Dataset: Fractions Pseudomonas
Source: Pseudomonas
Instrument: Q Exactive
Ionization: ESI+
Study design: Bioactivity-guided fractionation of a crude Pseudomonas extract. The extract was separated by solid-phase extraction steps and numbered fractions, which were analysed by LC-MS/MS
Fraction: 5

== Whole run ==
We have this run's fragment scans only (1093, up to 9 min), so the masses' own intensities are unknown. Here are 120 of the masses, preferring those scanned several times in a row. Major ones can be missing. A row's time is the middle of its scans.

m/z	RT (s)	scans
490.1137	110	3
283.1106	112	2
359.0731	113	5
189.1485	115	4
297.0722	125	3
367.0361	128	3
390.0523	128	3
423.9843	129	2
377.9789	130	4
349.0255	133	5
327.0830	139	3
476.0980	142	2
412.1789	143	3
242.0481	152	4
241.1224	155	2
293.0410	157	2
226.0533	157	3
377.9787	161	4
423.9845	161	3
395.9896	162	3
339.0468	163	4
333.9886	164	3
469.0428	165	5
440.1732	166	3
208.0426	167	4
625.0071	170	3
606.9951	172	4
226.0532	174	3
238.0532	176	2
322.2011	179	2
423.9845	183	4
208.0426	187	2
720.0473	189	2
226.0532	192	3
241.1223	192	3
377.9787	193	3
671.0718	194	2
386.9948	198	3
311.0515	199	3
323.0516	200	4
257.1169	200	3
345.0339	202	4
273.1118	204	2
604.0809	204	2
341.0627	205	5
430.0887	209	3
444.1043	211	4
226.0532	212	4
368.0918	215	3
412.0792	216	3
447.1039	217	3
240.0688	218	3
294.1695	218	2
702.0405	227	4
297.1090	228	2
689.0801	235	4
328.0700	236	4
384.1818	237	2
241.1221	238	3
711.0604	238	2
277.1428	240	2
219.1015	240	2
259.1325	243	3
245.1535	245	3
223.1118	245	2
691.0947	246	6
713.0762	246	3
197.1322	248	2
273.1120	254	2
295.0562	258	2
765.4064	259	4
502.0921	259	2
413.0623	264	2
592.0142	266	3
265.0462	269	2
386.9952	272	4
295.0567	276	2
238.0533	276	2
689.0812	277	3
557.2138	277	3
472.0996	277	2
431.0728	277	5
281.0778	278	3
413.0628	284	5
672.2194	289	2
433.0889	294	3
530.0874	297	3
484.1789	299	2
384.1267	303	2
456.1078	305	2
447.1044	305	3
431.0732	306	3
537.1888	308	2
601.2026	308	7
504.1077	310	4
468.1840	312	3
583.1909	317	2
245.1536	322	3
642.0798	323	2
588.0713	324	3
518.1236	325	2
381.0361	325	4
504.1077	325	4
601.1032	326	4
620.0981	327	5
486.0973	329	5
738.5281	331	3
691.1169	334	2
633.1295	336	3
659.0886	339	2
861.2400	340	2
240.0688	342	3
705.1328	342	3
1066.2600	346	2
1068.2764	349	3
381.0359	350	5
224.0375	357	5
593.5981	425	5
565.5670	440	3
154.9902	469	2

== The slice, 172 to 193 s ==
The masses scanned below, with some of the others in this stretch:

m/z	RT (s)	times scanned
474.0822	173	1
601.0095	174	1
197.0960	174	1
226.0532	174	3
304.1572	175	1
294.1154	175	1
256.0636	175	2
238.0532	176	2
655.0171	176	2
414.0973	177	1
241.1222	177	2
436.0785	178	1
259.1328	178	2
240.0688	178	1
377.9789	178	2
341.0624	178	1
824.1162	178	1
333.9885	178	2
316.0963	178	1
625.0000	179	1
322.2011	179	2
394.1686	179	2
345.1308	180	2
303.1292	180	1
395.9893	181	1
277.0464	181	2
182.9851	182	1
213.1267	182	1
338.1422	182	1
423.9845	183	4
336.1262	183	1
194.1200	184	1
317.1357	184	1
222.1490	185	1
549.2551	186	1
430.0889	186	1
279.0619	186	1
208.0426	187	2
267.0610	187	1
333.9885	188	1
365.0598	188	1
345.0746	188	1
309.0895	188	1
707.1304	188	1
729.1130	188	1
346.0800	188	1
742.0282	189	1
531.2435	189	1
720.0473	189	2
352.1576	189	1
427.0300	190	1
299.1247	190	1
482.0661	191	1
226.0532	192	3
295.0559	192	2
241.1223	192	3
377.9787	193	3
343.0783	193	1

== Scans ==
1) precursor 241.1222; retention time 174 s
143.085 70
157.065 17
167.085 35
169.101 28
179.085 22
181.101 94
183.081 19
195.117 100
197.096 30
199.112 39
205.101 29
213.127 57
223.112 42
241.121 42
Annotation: Composition C16H17O2+; not identified further.
Peaks: 241.121 = C16H17O2+ precursor | 223.112 = C16H15O+ (loss of H2O) | 213.127 = C15H17O+ (loss of CO) | 205.101 = C16H13+ (loss of 2 H2O) | 199.112 = C14H15O+ (loss of C2H2O) | 197.096 = C14H13O+ (loss of C2H4O) | 195.117 = C15H15+ (loss of CH2O2) | 183.081 = C13H11O+ (loss of C3H6O) | 181.101 = C14H13+ (loss of C2H4O2) | 179.085 = C14H11+ (loss of C2H6O2) | 169.101 = C13H13+ (loss of C3H4O2) | 167.085 = C13H11+ (loss of C3H6O2) | 157.065 = C11H9O+ (loss of C5H8O) | 143.085 = C11H11+ (loss of C5H6O2)

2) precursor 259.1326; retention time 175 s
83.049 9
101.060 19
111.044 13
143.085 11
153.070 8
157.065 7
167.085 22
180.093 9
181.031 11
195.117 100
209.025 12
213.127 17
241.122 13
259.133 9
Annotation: Composition C16H19O3+; not identified further.
Peaks: 259.133 = C16H19O3+ precursor | 241.122 = C16H17O2+ (loss of H2O) | 213.127 = C15H17O+ (loss of CH2O2) | 195.117 = C15H15+ (loss of CH2O2 + H2O) | 167.085 = C13H11+ (loss of C3H8O3) | 157.065 = C11H9O+ (loss of C5H10O2) | 153.070 = C12H9+ (loss of C4H10O3) | 143.085 = C11H11+ (loss of C5H8O3) | 111.044 = C6H7O2+ (loss of C10H12O) | 101.060 = C5H9O2+ (loss of C11H10O) | 83.049 = C5H7O+ (loss of C11H12O2)

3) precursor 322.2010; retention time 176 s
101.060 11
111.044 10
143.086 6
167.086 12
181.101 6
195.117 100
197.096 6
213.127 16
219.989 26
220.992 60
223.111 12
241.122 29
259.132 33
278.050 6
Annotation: Ion C18H28NO4+, likely [M+NH4]+ of C18H24O4; structure open.
Peaks: 259.132 = C16H19O3+ | 241.122 = C16H17O2+ | 223.111 = C16H15O+ | 213.127 = C15H17O+ | 195.117 = C15H15+ | 167.086 = C13H11+ | 143.086 = C11H11+ (loss of C7H17NO4) | 111.044 = C6H7O2+ | 101.060 = C5H9O2+

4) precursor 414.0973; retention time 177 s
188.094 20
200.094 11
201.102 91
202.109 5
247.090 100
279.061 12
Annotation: Tentative formulas, best first: C16H20N3O8S+ 0.35.

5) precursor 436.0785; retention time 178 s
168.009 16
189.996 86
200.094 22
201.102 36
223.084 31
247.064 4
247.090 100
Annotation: Tentative formulas, best first: C16H19N3NaO8S+ 0.38.

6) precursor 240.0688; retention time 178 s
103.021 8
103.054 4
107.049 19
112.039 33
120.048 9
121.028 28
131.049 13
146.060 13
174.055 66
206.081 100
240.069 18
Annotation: Ion C11H14NO3S+, likely [M+H]+ of C11H13NO3S; structure open.
Peaks: 240.069 = C11H14NO3S+ precursor | 206.081 = C11H12NO3+ (loss of H2S) | 174.055 = C10H8NO2+ | 146.060 = C9H8NO+ (loss of C2H6O2S) | 131.049 = C9H7O+ (loss of C2H7NO2S) | 121.028 = C7H5O2+ (loss of C4H9NOS) | 120.048 = C4H10NOS+ (loss of C7H4O2) | 112.039 = C5H6NO2+ (loss of C6H8OS) | 107.049 = C7H7O+ (loss of C4H7NO2S) | 103.054 = C8H7+ (loss of C3H7NO3S) | 103.021 = C4H7OS+ (loss of C7H7NO2)

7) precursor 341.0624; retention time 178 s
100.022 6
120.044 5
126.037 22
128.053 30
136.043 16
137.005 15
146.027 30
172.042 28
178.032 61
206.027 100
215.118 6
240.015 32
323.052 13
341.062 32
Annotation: Ion C14H17N2O4S2+, likely [M+H]+ of C14H16N2O4S2; structure open. Likely class: Carboxylic acids and derivatives.
Peaks: 341.062 = C14H17N2O4S2+ precursor | 323.052 = C14H15N2O3S2+ (loss of H2O) | 240.015 = C10H10NO2S2+ (loss of C4H7NO2) | 215.118 = C13H15N2O+ (loss of CH2O3S2) | 206.027 = C10H8NO2S+ (loss of C4H9NO2S) | 178.032 = C9H8NOS+ (loss of C5H9NO3S) | 172.042 = C7H10NO2S+ (loss of C7H7NO2S) | 146.027 = C5H8NO2S+ (loss of C9H9NO2S) | 137.005 = C7H5OS+ | 136.043 = C4H10NO2S+ | 128.053 = C6H10NS+ | 126.037 = C6H8NS+ | 120.044 = C7H6NO+ | 100.022 = C4H6NS+

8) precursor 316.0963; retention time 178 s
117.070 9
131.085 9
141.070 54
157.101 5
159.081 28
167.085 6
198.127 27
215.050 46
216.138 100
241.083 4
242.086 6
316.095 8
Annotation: Ion formula probably C15H19NNaO3S+. Another ion of the same compound would help confirm this.
Peaks: 316.095 = C15H19NNaO3S+ precursor | 241.083 = C13H14NaO3+ (loss of C2H5NS) | 216.138 = C14H18NO+ (loss of CHNaO2S) | 215.050 = C11H12NaOS+ (loss of C4H7NO2) | 198.127 = C14H16N+ (loss of CH3NaO3S) | 167.085 = C13H11+ | 159.081 = C11H11O+ (loss of C4H8NNaO2S) | 157.101 = C12H13+ (loss of C3H6NNaO3S) | 131.085 = C10H11+ (loss of C5H8NNaO3S) | 117.070 = C9H9+ (loss of C6H10NNaO3S)

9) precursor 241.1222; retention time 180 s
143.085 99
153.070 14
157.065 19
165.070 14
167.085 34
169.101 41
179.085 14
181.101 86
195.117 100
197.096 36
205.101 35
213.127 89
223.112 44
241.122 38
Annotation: Composition C16H17O2+; not identified further.
Peaks: 241.122 = C16H17O2+ precursor | 223.112 = C16H15O+ (loss of H2O) | 213.127 = C15H17O+ (loss of CO) | 205.101 = C16H13+ (loss of 2 H2O) | 197.096 = C14H13O+ (loss of C2H4O) | 195.117 = C15H15+ (loss of CH2O2) | 181.101 = C14H13+ (loss of C2H4O2) | 179.085 = C14H11+ (loss of C2H6O2) | 169.101 = C13H13+ (loss of C3H4O2) | 167.085 = C13H11+ (loss of C3H6O2) | 165.070 = C13H9+ (loss of C3H8O2) | 157.065 = C11H9O+ (loss of C5H8O) | 153.070 = C12H9+ (loss of C4H8O2) | 143.085 = C11H11+ (loss of C5H6O2)

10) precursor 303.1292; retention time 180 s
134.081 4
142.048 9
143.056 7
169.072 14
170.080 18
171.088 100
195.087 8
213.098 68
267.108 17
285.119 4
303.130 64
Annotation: Ion C11H19N4O6+, likely [M+H]+ of C11H18N4O6; structure open.
Peaks: 303.130 = C11H19N4O6+ precursor | 285.119 = C11H17N4O5+ (loss of H2O) | 267.108 = C11H15N4O4+ (loss of 2 H2O) | 213.098 = C8H13N4O3+ (loss of C3H6O3) | 171.088 = C6H11N4O2+ (loss of C5H8O4) | 170.080 = C6H10N4O2+• | 169.072 = C6H9N4O2+ (loss of C5H10O4) | 143.056 = C4H7N4O2+ (loss of C7H12O4) | 134.081 = C5H12NO3+ (loss of C6H7N3O3)

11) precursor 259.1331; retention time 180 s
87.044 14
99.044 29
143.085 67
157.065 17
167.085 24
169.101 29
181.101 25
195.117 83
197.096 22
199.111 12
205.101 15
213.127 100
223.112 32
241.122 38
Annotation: Ion C16H19O3+, likely [M+H]+ of C16H18O3; structure open.
Peaks: 241.122 = C16H17O2+ (loss of H2O) | 223.112 = C16H15O+ (loss of 2 H2O) | 213.127 = C15H17O+ (loss of CH2O2) | 205.101 = C16H13+ (loss of 3 H2O) | 199.111 = C14H15O+ (loss of C2H4O2) | 197.096 = C14H13O+ (loss of C2H6O2) | 195.117 = C15H15+ (loss of CH2O2 + H2O) | 181.101 = C14H13+ (loss of C2H6O3) | 169.101 = C13H13+ (loss of C3H6O3) | 167.085 = C13H11+ (loss of C3H8O3) | 157.065 = C11H9O+ (loss of C5H10O2) | 143.085 = C11H11+ (loss of C5H8O3) | 99.044 = C5H7O2+ (loss of C11H12O) | 87.044 = C4H7O2+ (loss of C12H12O)

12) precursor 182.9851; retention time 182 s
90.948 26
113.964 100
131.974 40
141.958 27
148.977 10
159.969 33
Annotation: Reads as inorganic or metal-containing ion.

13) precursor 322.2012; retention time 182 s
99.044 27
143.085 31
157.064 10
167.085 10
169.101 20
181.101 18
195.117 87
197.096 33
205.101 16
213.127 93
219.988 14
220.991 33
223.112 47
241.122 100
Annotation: Ion C18H28NO4+, likely [M+NH4]+ of C18H24O4; structure open.
Peaks: 241.122 = C16H17O2+ | 223.112 = C16H15O+ | 213.127 = C15H17O+ | 205.101 = C16H13+ | 195.117 = C15H15+ | 169.101 = C13H13+ | 167.085 = C13H11+ | 157.064 = C11H9O+ | 143.085 = C11H11+ (loss of C7H17NO4) | 99.044 = C5H7O2+

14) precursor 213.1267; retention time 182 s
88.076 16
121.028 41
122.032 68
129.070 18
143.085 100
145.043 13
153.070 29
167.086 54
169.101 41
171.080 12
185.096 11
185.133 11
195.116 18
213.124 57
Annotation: Losses from the precursor: H2O to 195.116, CO to 185.133, C3H6 to 171.080, C2H6O to 167.086. Small ions: 169.101 C13H13+, 143.085 C11H11+, 129.070 C10H9+.

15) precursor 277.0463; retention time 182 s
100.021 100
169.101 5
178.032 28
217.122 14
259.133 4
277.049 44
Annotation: Ion formula probably C13H13N2OS2+.
Peaks: 277.049 = C13H13N2OS2+ precursor | 178.032 = C9H8NOS+ (loss of C4H5NS) | 169.101 = C13H13+ (loss of N2OS2) | 100.021 = C4H6NS+ (loss of C9H7NOS)

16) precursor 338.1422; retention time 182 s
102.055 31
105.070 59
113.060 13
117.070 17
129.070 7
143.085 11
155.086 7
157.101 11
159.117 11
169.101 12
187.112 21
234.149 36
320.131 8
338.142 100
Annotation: Composition C17H24NO4S+; not identified further.
Peaks: 338.142 = C17H24NO4S+ precursor | 320.131 = C17H22NO3S+ (loss of H2O) | 234.149 = C14H20NO2+ (loss of C3H4O2S) | 187.112 = C13H15O+ (loss of C4H9NO3S) | 169.101 = C13H13+ (loss of C4H11NO4S) | 159.117 = C12H15+ (loss of C5H9NO4S) | 157.101 = C12H13+ (loss of C5H11NO4S) | 155.086 = C12H11+ (loss of C5H13NO4S) | 143.085 = C11H11+ (loss of C6H13NO4S) | 129.070 = C10H9+ | 117.070 = C9H9+ | 113.060 = C6H9O2+ | 105.070 = C8H9+ | 102.055 = C4H8NO2+

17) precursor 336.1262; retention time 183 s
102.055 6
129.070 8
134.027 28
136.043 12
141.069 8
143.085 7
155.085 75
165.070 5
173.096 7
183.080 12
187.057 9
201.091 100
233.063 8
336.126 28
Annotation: Composition C17H22NO4S+; not identified further. Likely class: Carboxylic acids and derivatives.
Peaks: 336.126 = C17H22NO4S+ precursor | 233.063 = C13H13O2S+ (loss of C4H9NO2) | 201.091 = C13H13O2+ (loss of C4H9NO2S) | 187.057 = C12H11S+ (loss of C5H11NO4) | 183.080 = C13H11O+ (loss of C4H11NO3S) | 173.096 = C12H13O+ (loss of C5H9NO3S) | 165.070 = C13H9+ | 155.085 = C12H11+ (loss of C5H11NO4S) | 143.085 = C11H11+ (loss of C6H11NO4S) | 141.069 = C11H9+ (loss of C6H13NO4S) | 136.043 = C4H10NO2S+ | 134.027 = C4H8NO2S+ | 129.070 = C10H9+ | 102.055 = C4H8NO2+

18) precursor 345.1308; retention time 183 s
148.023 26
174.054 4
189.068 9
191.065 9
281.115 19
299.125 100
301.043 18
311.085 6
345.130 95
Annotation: Ion formula probably C17H22NaO6+.
Peaks: 345.130 = C17H22NaO6+ precursor | 299.125 = C16H20NaO4+ (loss of CH2O2) | 281.115 = C16H18NaO3+ (loss of CH2O2 + H2O)

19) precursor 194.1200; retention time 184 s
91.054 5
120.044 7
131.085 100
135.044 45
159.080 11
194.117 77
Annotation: Composition C11H16NO2+; not identified further.
Peaks: 194.117 = C11H16NO2+ precursor | 159.080 = C11H11O+ (loss of H2O + NH3) | 135.044 = C8H7O2+ (loss of C3H9N) | 131.085 = C10H11+ (loss of CH5NO2) | 120.044 = C7H6NO+ (loss of C4H10O) | 91.054 = C7H7+ (loss of C4H9NO2)

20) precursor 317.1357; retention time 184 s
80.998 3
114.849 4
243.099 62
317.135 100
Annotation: Composition C16H22NaO5+; not identified further.
Peaks: 317.135 = C16H22NaO5+ precursor | 243.099 = C13H16NaO3+ (loss of C3H6O2) | 80.998 = C4HO2+

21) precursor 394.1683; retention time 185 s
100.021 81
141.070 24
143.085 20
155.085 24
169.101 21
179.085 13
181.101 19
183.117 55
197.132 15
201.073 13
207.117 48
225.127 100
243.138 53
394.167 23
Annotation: Ion formula probably C20H28NO5S+.
Peaks: 394.167 = C20H28NO5S+ precursor | 243.138 = C16H19O2+ (loss of C4H9NO3S) | 225.127 = C16H17O+ (loss of C4H11NO4S) | 207.117 = C16H15+ | 201.073 = C13H13S+ (loss of C7H15NO5) | 197.132 = C15H17+ (loss of C5H11NO5S) | 183.117 = C14H15+ | 181.101 = C14H13+ | 179.085 = C14H11+ | 169.101 = C13H13+ | 155.085 = C12H11+ | 143.085 = C11H11+ | 141.070 = C11H9+ | 100.021 = C4H6NS+

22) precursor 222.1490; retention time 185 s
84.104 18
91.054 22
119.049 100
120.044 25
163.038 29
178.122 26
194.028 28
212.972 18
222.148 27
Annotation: Composition C13H20NO2+; not identified further.
Peaks: 222.148 = C13H20NO2+ precursor | 178.122 = C11H16NO+ (loss of C2H4O) | 120.044 = C7H6NO+ (loss of C6H14O) | 119.049 = C8H7O+ (loss of C5H13NO) | 91.054 = C7H7+ (loss of C6H13NO2)

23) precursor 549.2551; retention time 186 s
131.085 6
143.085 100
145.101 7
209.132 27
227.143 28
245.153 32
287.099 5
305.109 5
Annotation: Tentative formulas, best first: C26H37N4O9+ 0.08. Small ions: 145.101 C11H13+, 143.085 C11H11+, 131.085 C10H11+.

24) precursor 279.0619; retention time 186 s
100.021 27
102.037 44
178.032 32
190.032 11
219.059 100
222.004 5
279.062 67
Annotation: Composition C13H15N2OS2+; not identified further.
Peaks: 279.062 = C13H15N2OS2+ precursor | 222.004 = C10H8NOS2+ (loss of C3H7N) | 219.059 = C11H11N2OS+ (loss of C2H4S) | 190.032 = C10H8NOS+ (loss of C3H7NS) | 178.032 = C9H8NOS+ (loss of C4H7NS) | 102.037 = C4H8NS+ (loss of C9H7NOS) | 100.021 = C4H6NS+ (loss of C9H9NOS)

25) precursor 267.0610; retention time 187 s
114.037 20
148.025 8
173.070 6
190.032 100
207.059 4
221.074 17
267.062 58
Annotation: Ion C12H15N2OS2+, likely [M+H]+ of C12H14N2OS2; structure open.
Ranked candidates for C12H14N2OS2 [M+H]+: Oc1ccccc1C1=NC(C2NCCS2)CS1 (in silico), p=0.15 | other, p=0.85
Peaks: 267.062 = C12H15N2OS2+ precursor | 221.074 = C11H13N2OS+ (loss of CH2S) | 207.059 = C10H11N2OS+ (loss of C2H4S) | 190.032 = C10H8NOS+ (loss of C2H7NS) | 173.070 = C10H9N2O+ (loss of C2H6S2) | 148.025 = C5H10NS2+ (loss of C7H5NO) | 114.037 = C5H8NS+ (loss of C7H7NOS)

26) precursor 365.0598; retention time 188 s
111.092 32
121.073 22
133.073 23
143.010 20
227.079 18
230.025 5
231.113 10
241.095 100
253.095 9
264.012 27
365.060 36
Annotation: Ion formula probably C14H18N2NaO4S2+. Another ion of the same compound would help confirm this.
Peaks: 365.060 = C14H18N2NaO4S2+ precursor | 264.012 = C10H11NNaO2S2+ (loss of C4H7NO2) | 253.095 = C13H14N2NaO2+ (loss of CH4O2S2) | 241.095 = C12H14N2NaO2+ (loss of C2H4O2S2) | 231.113 = C13H15N2O2+ (loss of CH3NaO2S2) | 230.025 = C10H9NNaO2S+ (loss of C4H9NO2S) | 227.079 = C11H12N2NaO2+ (loss of C3H6O2S2) | 143.010 = C7H4NaO2+ | 133.073 = C6H10N2Na+ | 121.073 = C5H10N2Na+ | 111.092 = C6H11N2+

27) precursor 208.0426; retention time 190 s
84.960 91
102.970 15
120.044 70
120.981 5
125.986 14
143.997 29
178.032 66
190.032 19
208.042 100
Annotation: Ion C10H10NO2S+, likely [M+H]+ of C10H9NO2S; structure open.
Ranked candidates for C10H9NO2S [M+H]+: 2-(2-hydroxyphenyl)-4,5-dihydro-1,3-thiazole-4-carbaldehyde, O=CC1CSC(c2ccccc2O)=N1, p=0.06 | 2-[5-(hydroxymethyl)-1,3-thiazol-2-yl]phenol, OCc1cnc(-c2ccccc2O)s1, p=0.06 | other, p=0.88
Peaks: 208.042 = C10H10NO2S+ precursor | 190.032 = C10H8NOS+ (loss of H2O) | 178.032 = C9H8NOS+ (loss of CH2O) | 120.044 = C7H6NO+ (loss of C3H4OS)

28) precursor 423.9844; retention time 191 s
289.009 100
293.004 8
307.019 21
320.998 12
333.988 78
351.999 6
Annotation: Tentative formulas, best first: C17H15BrNO5S+ 0.40.

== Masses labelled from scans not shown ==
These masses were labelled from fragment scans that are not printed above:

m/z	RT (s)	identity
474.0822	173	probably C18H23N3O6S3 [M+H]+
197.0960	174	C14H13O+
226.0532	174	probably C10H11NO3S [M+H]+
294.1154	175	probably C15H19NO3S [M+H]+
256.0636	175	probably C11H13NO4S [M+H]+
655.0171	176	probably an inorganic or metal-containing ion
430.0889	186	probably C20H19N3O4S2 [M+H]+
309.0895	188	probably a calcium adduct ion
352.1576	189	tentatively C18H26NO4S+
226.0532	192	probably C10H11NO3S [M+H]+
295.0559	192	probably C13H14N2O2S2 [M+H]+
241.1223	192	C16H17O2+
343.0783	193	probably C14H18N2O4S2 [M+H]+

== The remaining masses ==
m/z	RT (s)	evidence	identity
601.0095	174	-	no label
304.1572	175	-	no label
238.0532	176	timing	probably [M+H-H2O]+ of the molecule that gives 256.0636 (C11H13NO4S)
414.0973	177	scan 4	no label
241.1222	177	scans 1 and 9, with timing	probably [M+H-H2O]+ of the molecule that gives 259.1328 (C16H18O3)
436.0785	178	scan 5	no label
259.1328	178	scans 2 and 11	probably C16H18O3 [M+H]+
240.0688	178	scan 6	probably C11H13NO3S [M+H]+
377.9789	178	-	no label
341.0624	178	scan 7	probably C14H16N2O4S2 [M+H]+
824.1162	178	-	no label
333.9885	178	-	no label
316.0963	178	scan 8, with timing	probably [M+Na]+ of the molecule that gives 294.1154 (C15H19NO3S)
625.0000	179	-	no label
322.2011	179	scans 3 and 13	probably C18H24O4 [M+NH4]+
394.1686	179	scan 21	tentatively C20H28NO5S+
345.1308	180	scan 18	tentatively C17H22NaO6+
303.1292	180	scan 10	probably C11H18N4O6 [M+H]+
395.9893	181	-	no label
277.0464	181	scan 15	tentatively C13H13N2OS2+
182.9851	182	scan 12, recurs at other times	probably an inorganic or metal-containing ion (perhaps background, or a peak's tail)
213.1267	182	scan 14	no label
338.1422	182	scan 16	C17H24NO4S+
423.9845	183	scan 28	no label
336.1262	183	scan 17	C17H22NO4S+
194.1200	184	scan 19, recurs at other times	C11H16NO2+ (perhaps background, or a peak's tail)
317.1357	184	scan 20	C16H22NaO5+
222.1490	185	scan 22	C13H20NO2+
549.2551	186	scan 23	no label
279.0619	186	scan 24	C13H15N2OS2+
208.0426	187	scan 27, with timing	probably [M+H-H2O]+ of the molecule that gives 226.0532 (C10H11NO3S)
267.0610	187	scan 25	probably C12H14N2OS2 [M+H]+
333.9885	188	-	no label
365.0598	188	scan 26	tentatively C14H18N2NaO4S2+
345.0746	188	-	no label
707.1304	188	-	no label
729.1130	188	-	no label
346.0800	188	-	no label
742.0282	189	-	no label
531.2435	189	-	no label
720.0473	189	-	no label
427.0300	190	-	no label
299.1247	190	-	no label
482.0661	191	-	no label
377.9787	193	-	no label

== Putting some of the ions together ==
- At 175 s, 2 masses probably come from one molecule, C15H19NO3S: 294.1154 [M+H]+ and 316.0963 [M+Na]+.
- At 175 s, 2 masses probably come from one molecule, C11H13NO4S: 256.0636 [M+H]+ and 238.0532 [M+H-H2O]+.
- At 178 s, 2 masses probably come from one molecule, C16H18O3: 259.1328 [M+H]+ and 241.1222 [M+H-H2O]+.
- At 192 s, 2 masses probably come from one molecule, C10H11NO3S: 226.0532 [M+H]+ and 208.0426 [M+H-H2O]+.